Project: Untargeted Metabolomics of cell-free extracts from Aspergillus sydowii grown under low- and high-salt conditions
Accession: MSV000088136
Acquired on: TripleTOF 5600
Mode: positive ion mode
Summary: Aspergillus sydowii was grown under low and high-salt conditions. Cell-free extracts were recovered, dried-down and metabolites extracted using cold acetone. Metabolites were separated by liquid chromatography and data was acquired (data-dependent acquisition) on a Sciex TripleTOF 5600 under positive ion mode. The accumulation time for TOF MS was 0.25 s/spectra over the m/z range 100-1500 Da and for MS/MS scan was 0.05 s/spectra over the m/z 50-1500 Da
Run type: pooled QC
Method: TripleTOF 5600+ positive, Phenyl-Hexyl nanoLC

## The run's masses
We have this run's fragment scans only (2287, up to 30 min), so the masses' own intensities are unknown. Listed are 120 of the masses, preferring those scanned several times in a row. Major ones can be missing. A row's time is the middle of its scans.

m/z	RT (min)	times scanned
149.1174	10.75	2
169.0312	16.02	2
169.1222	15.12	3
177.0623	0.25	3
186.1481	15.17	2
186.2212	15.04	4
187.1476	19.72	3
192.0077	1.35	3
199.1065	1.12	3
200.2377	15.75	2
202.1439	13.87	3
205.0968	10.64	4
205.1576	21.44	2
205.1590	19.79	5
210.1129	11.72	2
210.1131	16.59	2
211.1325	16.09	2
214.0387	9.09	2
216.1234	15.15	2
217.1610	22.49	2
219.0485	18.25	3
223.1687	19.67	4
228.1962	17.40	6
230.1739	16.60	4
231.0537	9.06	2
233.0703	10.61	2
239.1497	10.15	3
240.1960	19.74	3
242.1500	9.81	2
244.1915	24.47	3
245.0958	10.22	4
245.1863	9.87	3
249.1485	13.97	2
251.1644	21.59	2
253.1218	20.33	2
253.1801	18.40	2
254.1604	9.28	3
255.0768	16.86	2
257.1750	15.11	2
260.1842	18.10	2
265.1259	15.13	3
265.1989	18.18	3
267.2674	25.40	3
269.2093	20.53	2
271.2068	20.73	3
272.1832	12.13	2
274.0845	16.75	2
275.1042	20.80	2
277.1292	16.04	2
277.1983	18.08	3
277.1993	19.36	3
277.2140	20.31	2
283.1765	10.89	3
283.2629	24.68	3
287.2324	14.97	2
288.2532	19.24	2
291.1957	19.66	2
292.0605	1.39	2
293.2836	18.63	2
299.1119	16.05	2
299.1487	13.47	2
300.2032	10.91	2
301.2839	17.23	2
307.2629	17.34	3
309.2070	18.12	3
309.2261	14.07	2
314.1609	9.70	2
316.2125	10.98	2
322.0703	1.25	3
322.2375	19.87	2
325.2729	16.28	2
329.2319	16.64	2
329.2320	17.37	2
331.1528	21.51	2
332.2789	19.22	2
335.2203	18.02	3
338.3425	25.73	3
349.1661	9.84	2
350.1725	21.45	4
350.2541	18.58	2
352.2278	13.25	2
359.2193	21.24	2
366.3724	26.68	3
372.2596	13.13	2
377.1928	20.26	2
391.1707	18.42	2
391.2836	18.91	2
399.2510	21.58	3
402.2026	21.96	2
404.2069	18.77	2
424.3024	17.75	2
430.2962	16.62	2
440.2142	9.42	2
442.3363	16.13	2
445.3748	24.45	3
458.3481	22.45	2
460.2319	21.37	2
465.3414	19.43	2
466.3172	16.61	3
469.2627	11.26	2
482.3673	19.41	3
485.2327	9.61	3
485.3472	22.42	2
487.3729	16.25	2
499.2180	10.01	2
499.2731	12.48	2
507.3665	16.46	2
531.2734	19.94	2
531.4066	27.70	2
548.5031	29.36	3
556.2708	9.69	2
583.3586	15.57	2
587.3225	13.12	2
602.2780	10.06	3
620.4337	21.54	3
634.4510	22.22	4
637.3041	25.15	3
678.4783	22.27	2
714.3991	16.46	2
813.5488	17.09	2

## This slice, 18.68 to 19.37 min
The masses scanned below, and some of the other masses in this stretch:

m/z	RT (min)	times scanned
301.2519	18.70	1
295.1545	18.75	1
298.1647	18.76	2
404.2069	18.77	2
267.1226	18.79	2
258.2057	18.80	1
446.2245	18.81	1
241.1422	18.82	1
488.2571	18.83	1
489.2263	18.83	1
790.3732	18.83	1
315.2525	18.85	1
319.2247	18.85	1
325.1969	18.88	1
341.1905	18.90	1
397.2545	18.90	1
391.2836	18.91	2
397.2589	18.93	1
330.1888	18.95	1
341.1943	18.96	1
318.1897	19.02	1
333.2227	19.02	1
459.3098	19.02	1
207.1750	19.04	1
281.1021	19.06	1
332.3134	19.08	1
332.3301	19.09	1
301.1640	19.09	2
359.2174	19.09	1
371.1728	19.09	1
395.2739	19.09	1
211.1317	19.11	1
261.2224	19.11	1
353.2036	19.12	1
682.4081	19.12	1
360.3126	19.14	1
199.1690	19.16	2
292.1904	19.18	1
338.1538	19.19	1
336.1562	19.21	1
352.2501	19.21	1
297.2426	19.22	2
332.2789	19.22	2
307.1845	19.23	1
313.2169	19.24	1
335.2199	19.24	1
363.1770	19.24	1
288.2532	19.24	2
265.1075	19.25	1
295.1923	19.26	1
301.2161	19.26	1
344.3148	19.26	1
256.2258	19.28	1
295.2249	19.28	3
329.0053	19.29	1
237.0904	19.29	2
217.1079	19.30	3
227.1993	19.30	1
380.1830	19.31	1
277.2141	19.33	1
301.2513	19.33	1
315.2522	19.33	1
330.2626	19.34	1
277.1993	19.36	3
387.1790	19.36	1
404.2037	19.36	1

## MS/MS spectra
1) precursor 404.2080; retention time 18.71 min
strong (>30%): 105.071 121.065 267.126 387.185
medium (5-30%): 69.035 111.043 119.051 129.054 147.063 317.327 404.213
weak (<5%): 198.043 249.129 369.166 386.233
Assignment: The ion is C22H30NO6+.
Assigned peaks: 69.035 = C4H5O+ | 105.071 = C8H9+ | 111.043 = C6H7O2+ | 119.051 = C8H7O+ | 121.065 = C8H9O+ | 129.054 = C6H9O3+ | 387.185 = C22H27O6+ | 404.213 = C22H30NO6+ (precursor)

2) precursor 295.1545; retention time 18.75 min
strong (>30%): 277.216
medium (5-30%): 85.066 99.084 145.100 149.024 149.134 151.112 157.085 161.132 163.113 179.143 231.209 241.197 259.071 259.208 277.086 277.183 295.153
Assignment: Precursor loses C5H8O4 to 163.113. By mass alone: 149.134 C11H17+. No confident formula. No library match.

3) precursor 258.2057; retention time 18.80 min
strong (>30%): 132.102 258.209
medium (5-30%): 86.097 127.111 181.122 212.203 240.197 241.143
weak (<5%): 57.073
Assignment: C14H28NO3+; most likely C14H27NO3 as [M+H]+. No structure assigned. Likely class: Carboxylic acids and derivatives.
Assigned peaks: 86.097 = C5H12N+ | 127.111 = C8H15O+ | 132.102 = C6H14NO2+ | 181.122 = C11H17O2+ | 212.203 = C13H26NO+ | 240.197 = C14H26NO2+ | 258.209 = C14H28NO3+ (precursor)
Possible structures for C14H27NO3 [M+H]+ (probability): Leu-C8:0, CCCCCCCC(=O)NC(CC(C)C)C(=O)O: 0.14 | 3-methyl-2-(octanoylamino)pentanoic acid, CCCCCCCC(=O)NC(C(=O)O)C(C)CC (in silico): 0.06 | something else: 0.80

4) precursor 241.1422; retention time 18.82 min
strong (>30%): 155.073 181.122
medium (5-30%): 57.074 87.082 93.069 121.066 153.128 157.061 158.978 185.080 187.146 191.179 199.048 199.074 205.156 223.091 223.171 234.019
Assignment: Ion formula probably C13H21O4+. A better scan would help confirm this.
Assigned peaks: 87.082 = C5H11O+ | 93.069 = C7H9+ | 121.066 = C8H9O+ | 153.128 = C10H17O+ | 181.122 = C11H17O2+ | 185.080 = C9H13O4+
Possible structures for C13H20O4 [M+H]+ (probability): 3,3-dimethyl-1,5-dioxacyclotridec-9-ene-6,13-dione, CC1(C)COC(=O)CCC=CCCC(=O)OC1: 0.07 | 5,5-dimethyl-3,7-dioxabicyclo[7.2.2]tridecane-2,8-dione, CC1(C)COC(=O)C2CCC(CC2)C(=O)OC1: 0.03 | something else: 0.90

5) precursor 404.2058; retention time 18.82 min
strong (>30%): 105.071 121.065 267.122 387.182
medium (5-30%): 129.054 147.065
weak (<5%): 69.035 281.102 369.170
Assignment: C22H30NO6+; most likely C22H26O6 as [M+NH4]+. No structure assigned.
Assigned peaks: 105.071 = C8H9+ | 121.065 = C8H9O+ | 129.054 = C6H9O3+ | 147.065 = C6H11O4+ | 267.122 = C14H19O5+ | 387.182 = C22H27O6+
Possible structures for C22H26O6 [M+NH4]+ (probability): Cc1ccc(C2OC3COC(c4ccc(C)cc4)OC3C(C(O)CO)O2)cc1: 0.47 | Cc1cccc(C2OC3COC(c4cccc(C)c4)OC3C(C(O)CO)O2)c1: 0.06 | Cc1ccccc1C1OC2COC(c3ccccc3C)OC2C(C(O)CO)O1: 0.05 | Cc1ccc(C2OCC(C3OC(c4ccc(C)cc4)OC3C(O)CO)O2)cc1: 0.04 | something else: 0.38

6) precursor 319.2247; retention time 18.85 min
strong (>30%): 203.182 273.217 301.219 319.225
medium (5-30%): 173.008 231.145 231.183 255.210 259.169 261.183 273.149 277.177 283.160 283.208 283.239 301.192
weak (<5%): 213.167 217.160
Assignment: Ion formula probably C20H31O3+.

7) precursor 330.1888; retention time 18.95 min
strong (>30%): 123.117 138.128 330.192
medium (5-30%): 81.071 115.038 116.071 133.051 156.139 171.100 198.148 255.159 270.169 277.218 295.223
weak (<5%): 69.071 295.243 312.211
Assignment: C16H28NO6+; most likely C16H27NO6 as [M+H]+. No structure assigned.
Assigned peaks: 69.071 = C5H9+ | 81.071 = C6H9+ | 115.038 = C5H7O3+ | 116.071 = C5H10NO2+ | 123.117 = C9H15+ | 133.051 = C5H9O4+ | 138.128 = C9H16N+ | 156.139 = C9H18NO+ | 198.148 = C11H20NO2+ | 255.159 = C14H23O4+ | 270.169 = C14H24NO4+ | 330.192 = C16H28NO6+ (precursor)

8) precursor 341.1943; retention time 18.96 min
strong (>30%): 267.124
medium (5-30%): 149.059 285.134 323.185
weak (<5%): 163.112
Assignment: C18H29O6+; most likely C18H28O6 as [M+H]+. No structure assigned. Likely class: Benzene and substituted derivatives.
Assigned peaks: 149.059 = C9H9O2+ | 163.112 = C11H15O+ | 267.124 = C14H19O5+ | 285.134 = C14H21O6+ | 323.185 = C18H27O5+
Possible structures for C18H28O6 [M+H]+ (probability): CC(C)(C)c1cc(CCC(=O)OCC(CO)(CO)CO)ccc1O (in silico): 0.21 | something else: 0.79

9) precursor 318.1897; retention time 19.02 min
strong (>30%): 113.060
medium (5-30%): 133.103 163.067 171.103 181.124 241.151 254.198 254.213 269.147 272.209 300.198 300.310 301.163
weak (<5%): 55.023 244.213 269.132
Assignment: C15H28NO6+; most likely C15H24O6 as [M+NH4]+. No structure assigned. A better scan would help confirm this.
Assigned peaks: 113.060 = C6H9O2+ | 133.103 = C10H13+ | 171.103 = C9H15O3+ | 181.124 = C11H17O2+ | 301.163 = C15H25O6+

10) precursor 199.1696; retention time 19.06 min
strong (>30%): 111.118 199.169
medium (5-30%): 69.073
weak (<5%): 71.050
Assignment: The ion is C12H23O2+.
Assigned peaks: 111.118 = C8H15+ | 199.169 = C12H23O2+ (precursor)

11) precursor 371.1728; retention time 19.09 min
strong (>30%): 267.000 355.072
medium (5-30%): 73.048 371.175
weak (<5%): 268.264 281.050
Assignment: Reads as siloxane background ion.

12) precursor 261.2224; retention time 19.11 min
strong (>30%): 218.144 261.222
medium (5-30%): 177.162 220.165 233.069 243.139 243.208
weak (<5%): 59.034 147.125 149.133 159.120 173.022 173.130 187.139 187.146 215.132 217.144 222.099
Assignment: No confident formula. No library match.

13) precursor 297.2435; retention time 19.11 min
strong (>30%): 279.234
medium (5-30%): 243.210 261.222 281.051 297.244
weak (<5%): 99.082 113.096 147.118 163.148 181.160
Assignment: The ion is C18H33O3+.
Assigned peaks: 113.096 = C7H13O+ | 147.118 = C11H15+ | 163.148 = C12H19+ | 243.210 = C18H27+ | 261.222 = C18H29O+ | 279.234 = C18H31O2+ | 297.244 = C18H33O3+ (precursor)

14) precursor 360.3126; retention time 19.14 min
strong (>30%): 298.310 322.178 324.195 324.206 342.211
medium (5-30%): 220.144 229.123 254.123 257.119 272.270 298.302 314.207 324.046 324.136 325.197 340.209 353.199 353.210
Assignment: No confident formula. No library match.

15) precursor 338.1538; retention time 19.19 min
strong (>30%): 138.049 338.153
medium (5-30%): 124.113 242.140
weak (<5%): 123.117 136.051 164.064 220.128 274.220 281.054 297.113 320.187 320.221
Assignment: By mass alone: 124.113 C8H14N+. Tentative formulas, best first: C16H24N3O3S+ 0.23. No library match.

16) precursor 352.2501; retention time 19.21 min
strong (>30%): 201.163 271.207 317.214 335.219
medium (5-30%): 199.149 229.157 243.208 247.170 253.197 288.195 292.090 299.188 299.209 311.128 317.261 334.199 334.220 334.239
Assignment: Ion formula probably C20H34NO4+.
Assigned peaks: 201.163 = C15H21+ | 247.170 = C16H23O2+ | 253.197 = C19H25+ | 271.207 = C19H27O+ | 288.195 = C18H26NO2+ | 317.214 = C20H29O3+ | 334.239 = C20H32NO3+

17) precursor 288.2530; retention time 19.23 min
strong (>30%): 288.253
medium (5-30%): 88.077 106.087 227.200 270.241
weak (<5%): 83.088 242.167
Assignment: [M+H]+, C16H33NO3, CCCCCCCCCCCC(=O)N(CCO)CCO, Lauryl diethanolamide [level 2] Branching and double-bond position are not determined by this spectrum. Belongs to Lipids and lipid-like molecules / Fatty Acyls.
Assigned peaks: 88.077 = C4H10NO+ | 106.087 = C4H12NO2+ | 227.200 = C14H27O2+ | 270.241 = C16H32NO2+ | 288.253 = C16H34NO3+ (precursor)

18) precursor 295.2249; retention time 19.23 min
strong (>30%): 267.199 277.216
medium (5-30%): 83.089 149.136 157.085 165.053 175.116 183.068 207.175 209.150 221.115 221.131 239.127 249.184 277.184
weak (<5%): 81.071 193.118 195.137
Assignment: Ion formula probably C18H31O3+. Likely class: Fatty Acyls.
Assigned peaks: 81.071 = C6H9+ | 195.137 = C12H19O2+ | 207.175 = C14H23O+ | 249.184 = C16H25O2+ | 277.216 = C18H29O2+

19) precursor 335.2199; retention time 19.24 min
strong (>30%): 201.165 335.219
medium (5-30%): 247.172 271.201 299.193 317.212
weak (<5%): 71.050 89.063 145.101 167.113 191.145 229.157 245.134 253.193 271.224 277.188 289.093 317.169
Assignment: Precursor loses H2O to 317.212. Tentative formulas, best first: C18H32NaO4+ 0.09. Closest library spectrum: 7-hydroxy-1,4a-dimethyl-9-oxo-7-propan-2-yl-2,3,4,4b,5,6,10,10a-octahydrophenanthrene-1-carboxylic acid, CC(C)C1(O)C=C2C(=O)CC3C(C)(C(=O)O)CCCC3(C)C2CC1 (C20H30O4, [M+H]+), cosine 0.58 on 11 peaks; too weak to name it.

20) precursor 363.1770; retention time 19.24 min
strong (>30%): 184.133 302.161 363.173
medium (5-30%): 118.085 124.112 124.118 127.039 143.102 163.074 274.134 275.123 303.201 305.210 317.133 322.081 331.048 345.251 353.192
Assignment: Ion formula probably C18H28NaO6+. Another ion of the same compound would help confirm this.

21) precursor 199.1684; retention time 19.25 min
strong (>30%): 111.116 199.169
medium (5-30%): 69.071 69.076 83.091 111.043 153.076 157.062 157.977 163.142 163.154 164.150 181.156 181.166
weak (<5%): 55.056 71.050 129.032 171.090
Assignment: The ion is C12H23O2+. A better scan would help confirm this.
Assigned peaks: 69.071 = C5H9+ | 71.050 = C4H7O+ | 111.116 = C8H15+ | 199.169 = C12H23O2+ (precursor)

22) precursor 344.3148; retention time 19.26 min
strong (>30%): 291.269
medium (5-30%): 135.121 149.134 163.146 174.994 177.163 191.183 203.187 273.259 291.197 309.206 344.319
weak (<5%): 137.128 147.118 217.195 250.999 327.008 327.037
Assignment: Tentative formulas, best first: C20H42NO3+ 0.49. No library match.

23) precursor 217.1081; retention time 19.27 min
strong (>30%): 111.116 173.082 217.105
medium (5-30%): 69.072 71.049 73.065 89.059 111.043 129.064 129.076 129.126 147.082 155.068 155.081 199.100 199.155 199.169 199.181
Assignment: Precursor loses H2O to 199.100. Tentative formulas, best first: C10H17O5+ 0.68. If right, neutral C10H16O5, [M+H]+. Assuming C10H17O5+: assigned product ions: 173.082 C8H13O4+, 111.116 C8H15+, 89.059 C4H9O2+, 73.065 C4H9O+, 71.049 C4H7O+, 69.072 C5H9+. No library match.

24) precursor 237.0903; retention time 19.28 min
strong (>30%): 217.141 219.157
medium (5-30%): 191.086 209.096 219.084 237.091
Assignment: Precursor loses CO to 209.096, CH2O2 to 191.086. No confident formula. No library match.

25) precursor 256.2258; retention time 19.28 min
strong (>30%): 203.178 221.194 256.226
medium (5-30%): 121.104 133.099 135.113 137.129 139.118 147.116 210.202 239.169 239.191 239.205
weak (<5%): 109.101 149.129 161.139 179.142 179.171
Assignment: The ion is C15H30NO2+. A better scan would help confirm this.

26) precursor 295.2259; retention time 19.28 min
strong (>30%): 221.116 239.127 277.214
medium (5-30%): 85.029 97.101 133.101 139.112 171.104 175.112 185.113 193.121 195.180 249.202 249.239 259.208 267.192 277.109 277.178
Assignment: Precursor loses H2O to 277.214. By mass alone: 97.101 C7H13+. No confident formula. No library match.

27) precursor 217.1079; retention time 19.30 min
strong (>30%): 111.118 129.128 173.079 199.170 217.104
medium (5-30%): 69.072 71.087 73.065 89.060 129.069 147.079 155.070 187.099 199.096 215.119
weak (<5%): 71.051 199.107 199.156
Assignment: By mass alone: 111.118 C8H15+, 89.060 C4H9O2+, 71.087 C5H11+. No confident formula. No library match.

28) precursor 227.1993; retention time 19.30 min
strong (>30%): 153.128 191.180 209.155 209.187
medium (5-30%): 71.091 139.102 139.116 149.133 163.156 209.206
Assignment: Precursor loses 2 H2O to 191.180. No confident formula. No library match.

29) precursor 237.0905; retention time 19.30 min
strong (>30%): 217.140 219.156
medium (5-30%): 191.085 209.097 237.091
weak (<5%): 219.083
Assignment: Precursor loses CO to 209.097, CH2O2 to 191.085. No confident formula. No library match.

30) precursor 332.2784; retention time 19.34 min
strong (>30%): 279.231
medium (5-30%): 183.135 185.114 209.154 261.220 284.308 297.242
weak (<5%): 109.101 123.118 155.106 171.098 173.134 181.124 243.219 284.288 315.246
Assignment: C18H38NO4+; most likely C18H34O4 as [M+NH4]+. No structure assigned.
Assigned peaks: 109.101 = C8H13+ | 123.118 = C9H15+ | 261.220 = C18H29O+ | 279.231 = C18H31O2+ | 297.242 = C18H33O3+

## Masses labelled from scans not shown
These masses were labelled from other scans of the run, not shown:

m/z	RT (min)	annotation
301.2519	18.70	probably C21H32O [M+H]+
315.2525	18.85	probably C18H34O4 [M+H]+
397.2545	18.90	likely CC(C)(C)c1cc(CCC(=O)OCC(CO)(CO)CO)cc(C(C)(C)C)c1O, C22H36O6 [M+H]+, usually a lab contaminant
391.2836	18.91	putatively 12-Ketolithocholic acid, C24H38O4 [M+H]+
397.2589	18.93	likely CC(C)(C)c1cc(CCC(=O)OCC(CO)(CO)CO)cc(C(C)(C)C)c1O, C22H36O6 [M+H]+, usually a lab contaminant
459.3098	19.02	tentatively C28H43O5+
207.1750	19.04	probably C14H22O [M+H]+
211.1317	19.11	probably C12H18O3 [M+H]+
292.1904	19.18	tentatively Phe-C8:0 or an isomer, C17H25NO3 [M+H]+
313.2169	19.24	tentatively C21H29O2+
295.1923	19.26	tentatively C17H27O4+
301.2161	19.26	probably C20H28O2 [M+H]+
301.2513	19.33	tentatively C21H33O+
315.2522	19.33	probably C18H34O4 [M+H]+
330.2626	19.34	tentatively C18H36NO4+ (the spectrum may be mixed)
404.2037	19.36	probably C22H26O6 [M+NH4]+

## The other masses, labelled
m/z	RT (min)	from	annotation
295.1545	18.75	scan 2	unknown
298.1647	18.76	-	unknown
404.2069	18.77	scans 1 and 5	probably C22H26O6 [M+NH4]+
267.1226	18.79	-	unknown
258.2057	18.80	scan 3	probably C14H27NO3 [M+H]+
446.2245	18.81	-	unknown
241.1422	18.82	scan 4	tentatively C13H21O4+
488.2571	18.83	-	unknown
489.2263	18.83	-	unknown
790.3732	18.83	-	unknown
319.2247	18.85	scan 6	tentatively C20H31O3+
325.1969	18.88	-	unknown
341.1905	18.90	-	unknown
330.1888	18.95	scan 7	probably C16H27NO6 [M+H]+
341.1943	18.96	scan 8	probably C18H28O6 [M+H]+
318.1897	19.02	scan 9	probably C15H24O6 [M+NH4]+
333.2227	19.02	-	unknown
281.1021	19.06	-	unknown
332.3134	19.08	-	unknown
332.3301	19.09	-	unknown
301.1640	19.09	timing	probably [M+H]+ of the molecule that gives 318.1897 (C15H24O6)
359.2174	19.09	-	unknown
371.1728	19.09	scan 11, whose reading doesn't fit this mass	unknown
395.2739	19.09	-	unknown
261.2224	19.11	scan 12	unknown
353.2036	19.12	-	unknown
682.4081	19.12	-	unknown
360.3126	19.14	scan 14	unknown
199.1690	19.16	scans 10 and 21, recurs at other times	C12H23O2+ (perhaps background, or a peak's tail)
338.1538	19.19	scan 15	unknown
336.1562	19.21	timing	probably [M+2Na-H]+ of the molecule that gives 292.1904 (tentatively Phe-C8:0 or an isomer)
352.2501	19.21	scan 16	tentatively C20H34NO4+
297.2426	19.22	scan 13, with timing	probably [M+H-H2O]+ of the molecule that gives 332.2789 (C18H34O4)
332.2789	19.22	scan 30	probably C18H34O4 [M+NH4]+
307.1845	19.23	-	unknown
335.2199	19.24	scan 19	unknown
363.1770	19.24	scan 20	tentatively C18H28NaO6+
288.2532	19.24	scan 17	putatively Lauryl diethanolamide or an isomer, C16H33NO3 [M+H]+, usually a lab contaminant
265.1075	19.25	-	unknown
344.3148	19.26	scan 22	unknown
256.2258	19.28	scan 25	probably C15H30NO2+
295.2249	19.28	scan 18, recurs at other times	tentatively C18H31O3+ (perhaps background, or a peak's tail)
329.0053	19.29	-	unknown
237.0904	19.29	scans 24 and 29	unknown
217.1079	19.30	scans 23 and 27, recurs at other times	unknown (perhaps background, or a peak's tail)
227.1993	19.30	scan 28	unknown
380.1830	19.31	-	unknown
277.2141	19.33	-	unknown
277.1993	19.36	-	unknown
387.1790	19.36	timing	probably [M+H]+ of the molecule that gives 404.2037 (C22H26O6)

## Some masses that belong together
- At 19.02 min, 2 masses probably come from one molecule, C15H24O6: 318.1897 [M+NH4]+ and 301.1640 [M+H]+.
- At 19.18 min, 2 masses probably come from one molecule, tentatively Phe-C8:0 or an isomer (C17H25NO3): 292.1904 [M+H]+ and 336.1562 [M+2Na-H]+.
- At 19.22 min, 2 masses probably come from one molecule, C18H34O4: 332.2789 [M+NH4]+ and 297.2426 [M+H-H2O]+.
- At 19.36 min, 2 masses probably come from one molecule, C22H26O6: 404.2037 [M+NH4]+ and 387.1790 [M+H]+.